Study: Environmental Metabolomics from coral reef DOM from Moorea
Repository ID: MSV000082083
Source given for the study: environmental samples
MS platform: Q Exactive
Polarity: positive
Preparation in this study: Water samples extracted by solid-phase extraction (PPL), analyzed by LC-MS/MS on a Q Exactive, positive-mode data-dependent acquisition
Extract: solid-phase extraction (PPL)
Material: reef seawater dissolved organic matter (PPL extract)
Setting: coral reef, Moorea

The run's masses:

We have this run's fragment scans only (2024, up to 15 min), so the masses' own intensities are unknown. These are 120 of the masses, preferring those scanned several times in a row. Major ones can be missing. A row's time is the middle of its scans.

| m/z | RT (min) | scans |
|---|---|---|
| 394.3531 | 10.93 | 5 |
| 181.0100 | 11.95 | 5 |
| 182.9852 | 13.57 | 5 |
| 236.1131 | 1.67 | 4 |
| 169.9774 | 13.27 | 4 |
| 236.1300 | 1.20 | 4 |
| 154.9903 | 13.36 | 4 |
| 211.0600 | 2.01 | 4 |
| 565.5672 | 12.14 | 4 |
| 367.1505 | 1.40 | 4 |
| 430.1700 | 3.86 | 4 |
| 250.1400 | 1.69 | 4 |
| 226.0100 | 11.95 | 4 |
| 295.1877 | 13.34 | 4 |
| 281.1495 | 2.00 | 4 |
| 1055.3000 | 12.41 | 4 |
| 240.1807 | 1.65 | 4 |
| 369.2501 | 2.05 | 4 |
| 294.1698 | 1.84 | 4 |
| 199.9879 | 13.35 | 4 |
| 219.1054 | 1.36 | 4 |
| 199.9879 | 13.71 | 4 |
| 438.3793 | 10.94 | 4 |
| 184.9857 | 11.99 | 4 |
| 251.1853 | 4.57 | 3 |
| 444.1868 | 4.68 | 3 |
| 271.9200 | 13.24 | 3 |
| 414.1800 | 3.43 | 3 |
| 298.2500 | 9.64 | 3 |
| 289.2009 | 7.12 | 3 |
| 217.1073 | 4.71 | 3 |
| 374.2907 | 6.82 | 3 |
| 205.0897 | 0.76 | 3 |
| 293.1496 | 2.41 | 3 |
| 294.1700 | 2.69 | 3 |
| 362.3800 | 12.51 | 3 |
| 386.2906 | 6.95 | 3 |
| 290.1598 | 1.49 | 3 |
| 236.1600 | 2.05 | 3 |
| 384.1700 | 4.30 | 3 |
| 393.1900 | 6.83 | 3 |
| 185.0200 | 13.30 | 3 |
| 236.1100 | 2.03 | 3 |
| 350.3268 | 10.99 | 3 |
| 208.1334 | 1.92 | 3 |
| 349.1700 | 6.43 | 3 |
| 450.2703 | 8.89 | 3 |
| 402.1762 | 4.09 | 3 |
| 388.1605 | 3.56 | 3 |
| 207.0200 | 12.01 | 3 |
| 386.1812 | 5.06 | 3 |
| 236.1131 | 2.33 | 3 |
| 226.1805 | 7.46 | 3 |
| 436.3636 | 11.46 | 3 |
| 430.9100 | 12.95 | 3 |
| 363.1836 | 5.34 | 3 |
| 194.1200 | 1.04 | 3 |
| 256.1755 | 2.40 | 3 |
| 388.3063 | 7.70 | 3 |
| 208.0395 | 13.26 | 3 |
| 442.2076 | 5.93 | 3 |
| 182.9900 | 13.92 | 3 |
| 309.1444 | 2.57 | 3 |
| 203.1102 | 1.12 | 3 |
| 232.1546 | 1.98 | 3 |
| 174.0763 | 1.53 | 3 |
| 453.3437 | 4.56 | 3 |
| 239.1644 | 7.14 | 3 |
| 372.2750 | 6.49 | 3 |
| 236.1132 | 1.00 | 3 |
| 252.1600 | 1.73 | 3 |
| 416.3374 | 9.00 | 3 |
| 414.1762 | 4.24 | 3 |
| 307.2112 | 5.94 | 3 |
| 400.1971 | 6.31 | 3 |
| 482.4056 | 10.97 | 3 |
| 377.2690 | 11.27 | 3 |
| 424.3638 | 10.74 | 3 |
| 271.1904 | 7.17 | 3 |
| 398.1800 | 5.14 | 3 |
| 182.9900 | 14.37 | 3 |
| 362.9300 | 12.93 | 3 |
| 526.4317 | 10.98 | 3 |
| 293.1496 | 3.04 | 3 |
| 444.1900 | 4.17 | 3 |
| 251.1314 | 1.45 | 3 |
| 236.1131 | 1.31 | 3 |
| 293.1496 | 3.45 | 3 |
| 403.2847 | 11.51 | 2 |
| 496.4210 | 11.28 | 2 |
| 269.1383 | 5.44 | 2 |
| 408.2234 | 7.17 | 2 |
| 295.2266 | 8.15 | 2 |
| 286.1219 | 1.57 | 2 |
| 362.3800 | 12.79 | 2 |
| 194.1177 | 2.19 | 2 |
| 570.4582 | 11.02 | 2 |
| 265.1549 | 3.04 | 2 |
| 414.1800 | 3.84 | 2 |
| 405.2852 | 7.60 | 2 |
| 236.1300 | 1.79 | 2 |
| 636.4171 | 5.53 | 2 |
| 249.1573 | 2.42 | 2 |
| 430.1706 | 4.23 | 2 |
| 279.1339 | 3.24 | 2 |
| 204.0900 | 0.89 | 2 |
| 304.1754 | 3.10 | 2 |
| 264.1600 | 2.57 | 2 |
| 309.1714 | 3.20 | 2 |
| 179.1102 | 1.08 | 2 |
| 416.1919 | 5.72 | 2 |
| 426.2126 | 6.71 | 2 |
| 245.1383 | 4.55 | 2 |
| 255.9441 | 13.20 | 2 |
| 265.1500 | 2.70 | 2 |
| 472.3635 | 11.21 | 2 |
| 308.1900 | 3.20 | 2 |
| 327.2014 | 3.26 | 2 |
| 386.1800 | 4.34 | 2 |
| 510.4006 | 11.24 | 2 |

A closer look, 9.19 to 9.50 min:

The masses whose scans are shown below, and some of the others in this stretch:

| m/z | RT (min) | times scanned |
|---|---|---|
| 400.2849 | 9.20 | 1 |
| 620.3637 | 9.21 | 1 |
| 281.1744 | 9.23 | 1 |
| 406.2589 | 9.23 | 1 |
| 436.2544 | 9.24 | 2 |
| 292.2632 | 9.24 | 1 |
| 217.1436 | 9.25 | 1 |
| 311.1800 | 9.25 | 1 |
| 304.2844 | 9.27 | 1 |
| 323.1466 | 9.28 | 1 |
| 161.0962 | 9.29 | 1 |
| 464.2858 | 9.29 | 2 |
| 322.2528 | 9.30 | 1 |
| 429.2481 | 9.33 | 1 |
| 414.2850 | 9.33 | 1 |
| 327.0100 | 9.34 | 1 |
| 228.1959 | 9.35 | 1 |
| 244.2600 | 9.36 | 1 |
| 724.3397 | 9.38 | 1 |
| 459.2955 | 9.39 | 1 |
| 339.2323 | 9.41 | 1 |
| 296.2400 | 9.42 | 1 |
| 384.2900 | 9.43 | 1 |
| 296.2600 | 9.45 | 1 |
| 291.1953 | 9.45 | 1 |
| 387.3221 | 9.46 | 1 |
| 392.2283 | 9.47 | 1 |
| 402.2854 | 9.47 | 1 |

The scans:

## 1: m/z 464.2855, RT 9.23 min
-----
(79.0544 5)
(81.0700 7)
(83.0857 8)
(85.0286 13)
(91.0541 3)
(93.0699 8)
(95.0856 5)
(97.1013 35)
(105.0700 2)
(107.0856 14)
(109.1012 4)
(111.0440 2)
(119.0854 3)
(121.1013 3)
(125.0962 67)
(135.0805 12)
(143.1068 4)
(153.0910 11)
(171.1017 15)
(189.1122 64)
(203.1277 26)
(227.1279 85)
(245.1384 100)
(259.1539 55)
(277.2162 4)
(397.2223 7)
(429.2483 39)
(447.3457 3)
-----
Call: Ion C22H42NO9+, likely [M+NH4]+ of C22H38O9; structure open. Estimated probability 1.00.
Peaks: 79.0544 C6H7+ | 81.0700 C6H9+ | 83.0857 C6H11+ | 85.0286 C4H5O2+ | 93.0699 C7H9+ | 95.0856 C7H11+ | 97.1013 C7H13+ | 107.0856 C8H11+ | 109.1012 C8H13+ | 125.0962 C8H13O+ | 135.0805 C9H11O+ | 143.1068 C8H15O2+ | 153.0910 C9H13O2+ | 171.1017 C9H15O3+ | 189.1122 C9H17O4+ | 203.1277 C10H19O4+ | 227.1279 C12H19O4+ | 245.1384 C12H21O5+ | 259.1539 C13H23O5+ | 397.2223 C21H33O7+ | 429.2483 C22H37O8+ (loss of H2O + NH3)
Ranked candidates for C22H38O9 [M+NH4]+: COC(=O)CCCCCCCC(=O)OCC(O)COC(=O)CCCCCCCC(=O)O (in silico): 5% | COC(=O)CCCCCCCC(=O)OC(CO)COC(=O)CCCCCCCC(=O)O (in silico): 4% | COC(=O)CCCCCCCC(=O)OCC(CO)OC(=O)CCCCCCCC(=O)O (in silico): 4% | other: 87%

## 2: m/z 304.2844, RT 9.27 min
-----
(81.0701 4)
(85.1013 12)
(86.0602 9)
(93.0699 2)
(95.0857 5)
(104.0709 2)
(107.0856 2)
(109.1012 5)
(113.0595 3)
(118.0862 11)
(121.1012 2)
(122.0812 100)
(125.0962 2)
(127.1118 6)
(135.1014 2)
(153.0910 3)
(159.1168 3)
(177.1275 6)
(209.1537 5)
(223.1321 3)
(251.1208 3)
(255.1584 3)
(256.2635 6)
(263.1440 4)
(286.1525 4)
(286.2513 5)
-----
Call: Ion C17H38NO3+, likely [M+H]+ of C17H37NO3; structure open. Estimated probability 0.77.
Peaks: 81.0701 C6H9+ | 85.1013 C6H13+ | 86.0602 C4H8NO+ | 95.0857 C7H11+ | 109.1012 C8H13+ | 118.0862 C5H12NO2+ (loss of C12H26O) | 122.0812 C4H12NO3+ (loss of C13H26) | 127.1118 C8H15O+ | 256.2635 C16H34NO+ (loss of CH4O2)
Ranked candidates for C17H37NO3 [M+H]+: N,N-bis(2-hydroxyethyl)tridecan-1-amine oxide, CCCCCCCCCCCCC[N+]([O-])(CCO)CCO: 46% | other: 54%

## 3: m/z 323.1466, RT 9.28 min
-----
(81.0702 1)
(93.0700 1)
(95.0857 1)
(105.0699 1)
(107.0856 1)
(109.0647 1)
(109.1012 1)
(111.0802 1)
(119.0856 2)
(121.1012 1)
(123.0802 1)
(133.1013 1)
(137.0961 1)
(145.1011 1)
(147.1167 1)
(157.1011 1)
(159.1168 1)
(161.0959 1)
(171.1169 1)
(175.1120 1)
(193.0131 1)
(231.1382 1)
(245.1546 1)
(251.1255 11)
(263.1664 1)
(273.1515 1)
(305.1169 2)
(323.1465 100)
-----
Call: Ion formula probably C15H24NaO6+. Estimated probability 0.81.
Peaks: 81.0702 C6H9+ | 93.0700 C7H9+ | 95.0857 C7H11+ | 105.0699 C8H9+ | 107.0856 C8H11+ | 109.0647 C7H9O+ | 109.1012 C8H13+ | 111.0802 C7H11O+ | 119.0856 C9H11+ | 121.1012 C9H13+ | 123.0802 C8H11O+ | 133.1013 C10H13+ (loss of C5H11NaO6) | 137.0961 C9H13O+ (loss of C6H11NaO5) | 145.1011 C11H13+ | 147.1167 C11H15+ (loss of C4H9NaO6) | 157.1011 C12H13+ | 159.1168 C12H15+ | 161.0959 C11H13O+ | 171.1169 C13H15+ | 175.1120 C12H15O+ | 231.1382 C15H19O2+ | 251.1255 C12H20NaO4+ (loss of C3H4O2) | 323.1465 C15H24NaO6+ (precursor)

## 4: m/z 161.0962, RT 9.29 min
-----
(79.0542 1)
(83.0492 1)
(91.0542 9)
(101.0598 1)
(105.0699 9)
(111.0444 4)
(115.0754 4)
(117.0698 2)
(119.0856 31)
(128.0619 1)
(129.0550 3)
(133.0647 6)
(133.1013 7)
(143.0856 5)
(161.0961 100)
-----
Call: Ion formula C11H13O+; adduct and structure open. Estimated probability 1.00.
Peaks: 91.0542 C7H7+ (loss of C4H6O) | 105.0699 C8H9+ (loss of C3H4O) | 117.0698 C9H9+ (loss of C2H4O) | 119.0856 C9H11+ (loss of C2H2O) | 133.0647 C9H9O+ (loss of C2H4) | 133.1013 C10H13+ (loss of CO) | 143.0856 C11H11+ (loss of H2O) | 161.0961 C11H13O+ (precursor)

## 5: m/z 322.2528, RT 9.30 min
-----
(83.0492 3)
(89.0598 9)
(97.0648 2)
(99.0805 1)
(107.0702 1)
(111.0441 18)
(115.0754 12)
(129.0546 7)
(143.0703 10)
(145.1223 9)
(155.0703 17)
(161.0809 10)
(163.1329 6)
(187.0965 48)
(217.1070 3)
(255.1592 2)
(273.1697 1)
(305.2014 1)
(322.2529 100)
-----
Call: Fragments with one fitting formula: 145.1223 C8H17O2+, 115.0754 C6H11O2+, 111.0441 C6H7O2+, 89.0598 C4H9O2+, 83.0492 C5H7O+. Commonly read as 89.0598 (polyethylene glycol unit), though other structures fit.

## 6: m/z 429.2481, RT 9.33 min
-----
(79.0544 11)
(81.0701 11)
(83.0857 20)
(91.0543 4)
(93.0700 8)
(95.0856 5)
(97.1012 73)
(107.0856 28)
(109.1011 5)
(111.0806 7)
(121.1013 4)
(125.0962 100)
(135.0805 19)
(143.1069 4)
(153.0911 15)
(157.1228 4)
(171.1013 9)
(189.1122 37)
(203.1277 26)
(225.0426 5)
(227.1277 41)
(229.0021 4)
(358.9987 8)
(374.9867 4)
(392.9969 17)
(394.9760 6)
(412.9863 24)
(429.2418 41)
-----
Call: Comes out with scan 1, and the two masses fit one molecule, C22H38O9, as [M+NH4]+ there and [M+H-H2O]+ here. The ion is then C22H37O8+.
Peaks: 79.0544 C6H7+ | 81.0701 C6H9+ | 83.0857 C6H11+ | 91.0543 C7H7+ | 93.0700 C7H9+ | 95.0856 C7H11+ | 97.1012 C7H13+ | 107.0856 C8H11+ | 109.1011 C8H13+ | 111.0806 C7H11O+ | 125.0962 C8H13O+ | 135.0805 C9H11O+ | 143.1069 C8H15O2+ | 153.0911 C9H13O2+ | 157.1228 C9H17O2+ | 171.1013 C9H15O3+ | 189.1122 C9H17O4+ | 203.1277 C10H19O4+ | 227.1277 C12H19O4+

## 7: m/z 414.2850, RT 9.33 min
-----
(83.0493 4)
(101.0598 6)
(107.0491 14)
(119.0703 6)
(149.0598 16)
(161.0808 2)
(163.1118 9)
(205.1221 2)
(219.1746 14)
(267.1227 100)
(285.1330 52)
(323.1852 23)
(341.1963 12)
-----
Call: Ion formula C22H40NO6+; adduct and structure open. Some main peaks are unassigned, so the spectrum may be mixed.

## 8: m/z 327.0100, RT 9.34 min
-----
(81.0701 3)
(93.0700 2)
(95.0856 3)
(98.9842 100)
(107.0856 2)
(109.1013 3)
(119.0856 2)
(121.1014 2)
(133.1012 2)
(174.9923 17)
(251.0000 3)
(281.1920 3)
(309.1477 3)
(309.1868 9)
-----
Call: Ion formula probably C9H19Cl3O4P+. Estimated probability 0.80.
Ranked candidates for C9H18Cl3O4P [M+H]+: Tris(2-chloropropyl) phosphate, CC(Cl)COP(=O)(OCC(C)Cl)OCC(C)Cl: 36% | Tris(1-chloro-2-propyl)phosphate, CC(CCl)OP(=O)(OC(C)CCl)OC(C)CCl: 17% | bis(1-chloropropan-2-yl) 2-chloropropyl phosphate, CC(Cl)COP(=O)(OC(C)CCl)OC(C)CCl: 6% | 1-chloropropan-2-yl bis(2-chloropropyl) phosphate, CC(Cl)COP(=O)(OCC(C)Cl)OC(C)CCl: 4% | Tris(3-chloropropyl) phosphate, O=P(OCCCCl)(OCCCCl)OCCCCl: 4% | other: 33%

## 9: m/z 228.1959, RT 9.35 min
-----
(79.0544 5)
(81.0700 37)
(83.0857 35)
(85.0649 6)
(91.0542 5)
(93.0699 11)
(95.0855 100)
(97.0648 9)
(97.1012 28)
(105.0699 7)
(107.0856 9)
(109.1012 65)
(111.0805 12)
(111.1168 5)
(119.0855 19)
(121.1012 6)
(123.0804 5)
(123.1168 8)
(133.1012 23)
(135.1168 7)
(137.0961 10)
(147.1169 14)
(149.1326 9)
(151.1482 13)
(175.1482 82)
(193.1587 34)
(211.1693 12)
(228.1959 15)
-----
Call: Ion formula C13H26NO2+; adduct and structure open. Estimated probability 1.00. Class: Fatty Acyls.
Peaks: 79.0544 C6H7+ | 81.0700 C6H9+ (loss of C7H17NO2) | 83.0857 C6H11+ (loss of C7H15NO2) | 85.0649 C5H9O+ (loss of C8H17NO) | 91.0542 C7H7+ | 93.0699 C7H9+ | 95.0855 C7H11+ (loss of C6H15NO2) | 97.0648 C6H9O+ (loss of C7H17NO) | 97.1012 C7H13+ (loss of C6H13NO2) | 105.0699 C8H9+ | 107.0856 C8H11+ | 109.1012 C8H13+ (loss of C5H13NO2) | 111.0805 C7H11O+ (loss of C6H15NO) | 111.1168 C8H15+ (loss of C5H11NO2) | 119.0855 C9H11+ | 121.1012 C9H13+ | 123.0804 C8H11O+ | 123.1168 C9H15+ (loss of C4H11NO2) | 133.1012 C10H13+ | 135.1168 C10H15+ | 147.1169 C11H15+ | 149.1326 C11H17+ | 151.1482 C11H19+ (loss of C2H7NO2) | 175.1482 C13H19+ (loss of 2 H2O + NH3) | 193.1587 C13H21O+ (loss of H2O + NH3) | 211.1693 C13H23O2+ (loss of NH3) | 228.1959 C13H26NO2+ (precursor)

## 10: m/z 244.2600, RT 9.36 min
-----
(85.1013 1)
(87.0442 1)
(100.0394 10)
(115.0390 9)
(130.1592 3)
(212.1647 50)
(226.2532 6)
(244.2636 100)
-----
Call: Unknown.

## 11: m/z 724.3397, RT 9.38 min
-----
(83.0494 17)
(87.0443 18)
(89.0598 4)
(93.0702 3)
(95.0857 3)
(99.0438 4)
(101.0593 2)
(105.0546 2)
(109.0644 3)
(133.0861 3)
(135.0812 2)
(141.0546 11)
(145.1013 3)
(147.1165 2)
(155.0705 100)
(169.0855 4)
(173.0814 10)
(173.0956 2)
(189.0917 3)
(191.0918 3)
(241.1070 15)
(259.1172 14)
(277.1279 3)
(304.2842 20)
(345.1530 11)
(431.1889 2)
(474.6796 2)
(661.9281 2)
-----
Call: Ion C32H54NO17+, likely [M+NH4]+ of C32H50O17; structure open. Estimated probability 0.95. Class: Carboxylic acids and derivatives.
Peaks: 83.0494 C5H7O+ | 87.0443 C4H7O2+ | 89.0598 C4H9O2+ | 141.0546 C7H9O3+ | 155.0705 C8H11O3+ | 173.0814 C8H13O4+ | 241.1070 C12H17O5+ | 259.1172 C12H19O6+ | 304.2842 C17H38NO3+
Ranked candidates for C32H50O17 [M+NH4]+: CC(O)CC(=O)OC(C)CC(=O)OC(C)CC(=O)OC(C)CC(=O)OC(C)CC(=O)OC(C)CC(=O)OC(C)CC(=O)OC(C)CC(=O)O (in silico): 24% | other: 76%

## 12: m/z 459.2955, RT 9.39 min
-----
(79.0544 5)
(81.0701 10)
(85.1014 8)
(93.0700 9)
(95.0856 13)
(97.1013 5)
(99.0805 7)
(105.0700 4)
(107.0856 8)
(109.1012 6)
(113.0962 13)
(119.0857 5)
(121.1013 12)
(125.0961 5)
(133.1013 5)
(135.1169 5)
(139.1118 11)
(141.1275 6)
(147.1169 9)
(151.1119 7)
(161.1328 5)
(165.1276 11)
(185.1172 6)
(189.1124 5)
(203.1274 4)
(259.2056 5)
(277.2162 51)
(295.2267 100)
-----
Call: Ion formula probably C24H43O8+. A better scan would help confirm this. Estimated probability 0.84.
Peaks: 79.0544 C6H7+ | 81.0701 C6H9+ | 85.1014 C6H13+ | 93.0700 C7H9+ | 95.0856 C7H11+ | 97.1013 C7H13+ | 99.0805 C6H11O+ | 105.0700 C8H9+ | 107.0856 C8H11+ | 109.1012 C8H13+ | 113.0962 C7H13O+ | 119.0857 C9H11+ | 121.1013 C9H13+ | 125.0961 C8H13O+ | 133.1013 C10H13+ | 135.1169 C10H15+ | 139.1118 C9H15O+ | 141.1275 C9H17O+ | 147.1169 C11H15+ | 151.1119 C10H15O+ | 161.1328 C12H17+ | 165.1276 C11H17O+ | 185.1172 C10H17O3+ | 189.1124 C9H17O4+ | 203.1274 C10H19O4+ | 277.2162 C18H29O2+ (loss of C6H14O6) | 295.2267 C18H31O3+ (loss of C6H12O5)

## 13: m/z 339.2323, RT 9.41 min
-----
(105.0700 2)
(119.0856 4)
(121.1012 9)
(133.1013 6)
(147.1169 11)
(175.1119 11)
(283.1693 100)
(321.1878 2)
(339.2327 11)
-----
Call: Ion formula C23H31O2+; adduct and structure open. Estimated probability 0.92.
Peaks: 119.0856 C9H11+ | 121.1012 C9H13+ | 133.1013 C10H13+ | 147.1169 C11H15+ (loss of C12H16O2) | 175.1119 C12H15O+ (loss of C11H16O) | 283.1693 C19H23O2+ (loss of C4H8) | 339.2327 C23H31O2+ (precursor)

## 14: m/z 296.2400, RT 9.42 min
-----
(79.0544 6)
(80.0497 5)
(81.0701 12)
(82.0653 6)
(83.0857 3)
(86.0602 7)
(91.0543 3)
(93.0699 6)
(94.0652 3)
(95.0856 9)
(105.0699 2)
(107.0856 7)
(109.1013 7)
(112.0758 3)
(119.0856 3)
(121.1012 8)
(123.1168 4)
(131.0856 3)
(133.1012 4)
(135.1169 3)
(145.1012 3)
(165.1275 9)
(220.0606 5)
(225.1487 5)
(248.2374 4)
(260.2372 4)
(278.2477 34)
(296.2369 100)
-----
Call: Losses from the precursor: CH4S to 248.2374. Fragments with one fitting formula: 135.1169 C10H15+, 123.1168 C9H15+, 121.1012 C9H13+, 109.1013 C8H13+, 107.0856 C8H11+, 95.0856 C7H11+, 94.0652 C6H8N+, 93.0699 C7H9+, 91.0543 C7H7+, 86.0602 C4H8NO+, 83.0857 C6H11+, 82.0653 C5H8N+, 81.0701 C6H9+, 80.0497 C5H6N+, 79.0544 C6H7+.

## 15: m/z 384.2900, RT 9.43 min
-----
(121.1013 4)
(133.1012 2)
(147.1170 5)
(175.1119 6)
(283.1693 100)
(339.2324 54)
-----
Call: Ion formula C25H38NO2+; adduct and structure open. Estimated probability 0.97. Class: Benzene and substituted derivatives.
Peaks: 147.1170 C11H15+ | 175.1119 C12H15O+ | 283.1693 C19H23O2+ (loss of C6H15N) | 339.2324 C23H31O2+ (loss of C2H7N)

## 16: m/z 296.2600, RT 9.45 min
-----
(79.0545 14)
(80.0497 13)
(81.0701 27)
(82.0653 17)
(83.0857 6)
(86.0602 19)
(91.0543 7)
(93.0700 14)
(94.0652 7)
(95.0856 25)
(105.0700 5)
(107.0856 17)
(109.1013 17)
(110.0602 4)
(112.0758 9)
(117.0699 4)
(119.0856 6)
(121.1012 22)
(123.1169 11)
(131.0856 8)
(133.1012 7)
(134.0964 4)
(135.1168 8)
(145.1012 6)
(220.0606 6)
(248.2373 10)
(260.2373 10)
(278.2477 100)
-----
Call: A weak lead: SPB 18:3;O2, C18H33NO2, [M+H]+. Estimated probability 0.63.
Peaks: 79.0545 C6H7+ | 80.0497 C5H6N+ | 81.0701 C6H9+ | 82.0653 C5H8N+ | 83.0857 C6H11+ | 86.0602 C4H8NO+ | 91.0543 C7H7+ | 93.0700 C7H9+ | 94.0652 C6H8N+ | 95.0856 C7H11+ | 105.0700 C8H9+ | 107.0856 C8H11+ (loss of C10H23NO2) | 109.1013 C8H13+ (loss of C10H21NO2) | 110.0602 C6H8NO+ (loss of C12H26O) | 112.0758 C6H10NO+ (loss of C12H24O) | 117.0699 C9H9+ | 119.0856 C9H11+ | 121.1012 C9H13+ (loss of C9H21NO2) | 123.1169 C9H15+ (loss of C9H19NO2) | 131.0856 C10H11+ | 133.1012 C10H13+ | 134.0964 C9H12N+ | 135.1168 C10H15+ (loss of C8H19NO2) | 145.1012 C11H13+ | 248.2373 C17H30N+ (loss of CH4O2) | 260.2373 C18H30N+ (loss of 2 H2O) | 278.2477 C18H32NO+ (loss of H2O)

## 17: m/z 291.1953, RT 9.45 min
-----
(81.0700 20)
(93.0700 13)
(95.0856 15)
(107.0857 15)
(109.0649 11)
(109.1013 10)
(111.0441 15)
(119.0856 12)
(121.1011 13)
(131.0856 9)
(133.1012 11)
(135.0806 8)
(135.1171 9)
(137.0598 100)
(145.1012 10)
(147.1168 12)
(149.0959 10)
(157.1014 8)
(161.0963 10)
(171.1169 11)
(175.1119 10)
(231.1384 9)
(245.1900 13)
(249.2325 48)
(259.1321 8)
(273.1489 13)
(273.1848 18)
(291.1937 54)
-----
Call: Ion formula C18H27O3+; adduct and structure open. Estimated probability 1.00.
Peaks: 81.0700 C6H9+ | 93.0700 C7H9+ (loss of C11H18O3) | 95.0856 C7H11+ (loss of C11H16O3) | 107.0857 C8H11+ (loss of C10H16O3) | 109.0649 C7H9O+ (loss of C11H18O2) | 109.1013 C8H13+ (loss of C10H14O3) | 111.0441 C6H7O2+ (loss of C12H20O) | 119.0856 C9H11+ (loss of C9H16O3) | 121.1011 C9H13+ (loss of C9H14O3) | 131.0856 C10H11+ (loss of C8H16O3) | 133.1012 C10H13+ (loss of C8H14O3) | 135.0806 C9H11O+ (loss of C9H16O2) | 135.1171 C10H15+ (loss of C8H12O3) | 137.0598 C8H9O2+ (loss of C10H18O) | 145.1012 C11H13+ (loss of C7H14O3) | 147.1168 C11H15+ (loss of C7H12O3) | 149.0959 C10H13O+ (loss of C8H14O2) | 157.1014 C12H13+ (loss of C6H14O3) | 161.0963 C11H13O+ (loss of C7H14O2) | 171.1169 C13H15+ (loss of C5H12O3) | 175.1119 C12H15O+ (loss of C6H12O2) | 231.1384 C15H19O2+ (loss of C3H8O) | 245.1900 C17H25O+ (loss of CH2O2) | 273.1848 C18H25O2+ (loss of H2O) | 291.1937 C18H27O3+ (precursor)

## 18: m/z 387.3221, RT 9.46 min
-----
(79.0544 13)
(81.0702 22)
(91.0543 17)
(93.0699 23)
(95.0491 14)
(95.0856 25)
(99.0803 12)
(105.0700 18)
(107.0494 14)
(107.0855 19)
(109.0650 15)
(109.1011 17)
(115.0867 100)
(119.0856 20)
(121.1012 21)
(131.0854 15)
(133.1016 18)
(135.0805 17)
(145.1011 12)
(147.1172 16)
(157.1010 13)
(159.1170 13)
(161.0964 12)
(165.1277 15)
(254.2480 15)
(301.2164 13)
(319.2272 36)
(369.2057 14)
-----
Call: [M+H]+ of C21H42N2O4; a weak lead is 3-hydroxyhexadecanoyl ornithine, CCCCCCCCCCCCCC(O)CC(=O)NC(CCCN)C(=O)O or something close to it. Estimated probability 0.63. Class: Carboxylic acids and derivatives. A better scan would help confirm this.
Peaks: 79.0544 C6H7+ | 81.0702 C6H9+ | 91.0543 C7H7+ | 93.0699 C7H9+ | 95.0491 C6H7O+ | 95.0856 C7H11+ | 99.0803 C6H11O+ | 105.0700 C8H9+ | 107.0494 C7H7O+ | 107.0855 C8H11+ | 109.0650 C7H9O+ | 109.1011 C8H13+ | 115.0867 C5H11N2O+ | 119.0856 C9H11+ | 121.1012 C9H13+ | 131.0854 C10H11+ | 133.1016 C10H13+ | 135.0805 C9H11O+ | 145.1011 C11H13+ | 147.1172 C11H15+ | 157.1010 C12H13+ | 159.1170 C12H15+ | 161.0964 C11H13O+ | 165.1277 C11H17O+ | 254.2480 C16H32NO+ (loss of C5H11NO3)
Ranked candidates for C21H42N2O4 [M+H]+: 3-hydroxyhexadecanoyl ornithine, CCCCCCCCCCCCCC(O)CC(=O)NC(CCCN)C(=O)O: 46% | other: 54%

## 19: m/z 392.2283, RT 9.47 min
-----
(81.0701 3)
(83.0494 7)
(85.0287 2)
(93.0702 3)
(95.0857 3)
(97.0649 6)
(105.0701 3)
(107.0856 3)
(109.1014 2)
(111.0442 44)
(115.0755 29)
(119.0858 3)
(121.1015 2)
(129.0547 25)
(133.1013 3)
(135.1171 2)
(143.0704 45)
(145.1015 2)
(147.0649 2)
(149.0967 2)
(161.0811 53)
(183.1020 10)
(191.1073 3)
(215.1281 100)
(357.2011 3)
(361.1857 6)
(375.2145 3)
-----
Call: Ion C18H34NO8+, likely [M+NH4]+ of C18H30O8; structure open. Estimated probability 0.98.
Peaks: 83.0494 C5H7O+ | 97.0649 C6H9O+ | 111.0442 C6H7O2+ | 115.0755 C6H11O2+ | 129.0547 C6H9O3+ | 143.0704 C7H11O3+ | 161.0811 C7H13O4+ | 183.1020 C10H15O3+ | 215.1281 C11H19O4+ (loss of C7H15NO4) | 361.1857 C17H29O8+ (loss of CH5N)
Ranked candidates for C18H30O8 [M+NH4]+: COC(=O)CCCCC(=O)OCCCCOC(=O)CCCCC(=O)OC: 27% | other: 73%

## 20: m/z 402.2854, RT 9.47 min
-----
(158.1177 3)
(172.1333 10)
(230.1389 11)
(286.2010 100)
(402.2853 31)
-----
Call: Ion formula probably C21H40NO6+. Estimated probability 0.79.
Peaks: 172.1333 C9H18NO2+ | 230.1389 C11H20NO4+ (loss of C10H20O2) | 286.2010 C15H28NO4+ (loss of C6H12O2) | 402.2853 C21H40NO6+ (precursor)

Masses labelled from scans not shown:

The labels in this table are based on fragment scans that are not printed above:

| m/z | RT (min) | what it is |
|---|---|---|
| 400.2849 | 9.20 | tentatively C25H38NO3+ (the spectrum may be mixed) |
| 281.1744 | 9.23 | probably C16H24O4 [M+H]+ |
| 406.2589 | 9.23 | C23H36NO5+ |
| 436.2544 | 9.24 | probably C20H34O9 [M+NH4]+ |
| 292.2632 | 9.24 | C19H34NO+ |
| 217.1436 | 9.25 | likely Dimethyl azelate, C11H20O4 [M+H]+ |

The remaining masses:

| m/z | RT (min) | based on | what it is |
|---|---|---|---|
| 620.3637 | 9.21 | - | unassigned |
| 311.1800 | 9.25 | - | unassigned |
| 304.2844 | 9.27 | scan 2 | probably C17H37NO3 [M+H]+ |
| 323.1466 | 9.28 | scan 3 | tentatively C15H24NaO6+ |
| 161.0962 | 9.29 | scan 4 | C11H13O+ |
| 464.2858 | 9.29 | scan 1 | probably C22H38O9 [M+NH4]+ |
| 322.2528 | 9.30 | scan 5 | unassigned |
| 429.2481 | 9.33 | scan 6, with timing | probably [M+H-H2O]+ of the molecule that gives 464.2858 (C22H38O9) |
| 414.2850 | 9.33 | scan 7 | probably C22H40NO6+ (the spectrum may be mixed) |
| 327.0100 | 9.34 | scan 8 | tentatively C9H19Cl3O4P+ |
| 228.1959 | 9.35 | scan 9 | C13H26NO2+ |
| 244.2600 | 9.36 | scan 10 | unassigned |
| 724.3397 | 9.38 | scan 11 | probably C32H50O17 [M+NH4]+ |
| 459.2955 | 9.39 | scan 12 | tentatively C24H43O8+ |
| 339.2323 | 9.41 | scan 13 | C23H31O2+ |
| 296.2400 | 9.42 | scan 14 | unassigned |
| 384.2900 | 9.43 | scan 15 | C25H38NO2+ |
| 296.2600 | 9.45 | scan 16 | tentatively SPB 18:3;O2, C18H33NO2 [M+H]+ |
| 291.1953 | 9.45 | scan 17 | C18H27O3+ |
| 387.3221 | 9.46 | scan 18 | tentatively 3-hydroxyhexadecanoyl ornithine or an isomer, C21H42N2O4 [M+H]+ |
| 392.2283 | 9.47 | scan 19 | probably C18H30O8 [M+NH4]+ |
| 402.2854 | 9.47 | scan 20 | tentatively C21H40NO6+ |

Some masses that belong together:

- At 9.29 min, 2 masses probably come from one molecule, C22H38O9: 464.2858 [M+NH4]+ and 429.2481 [M+H-H2O]+.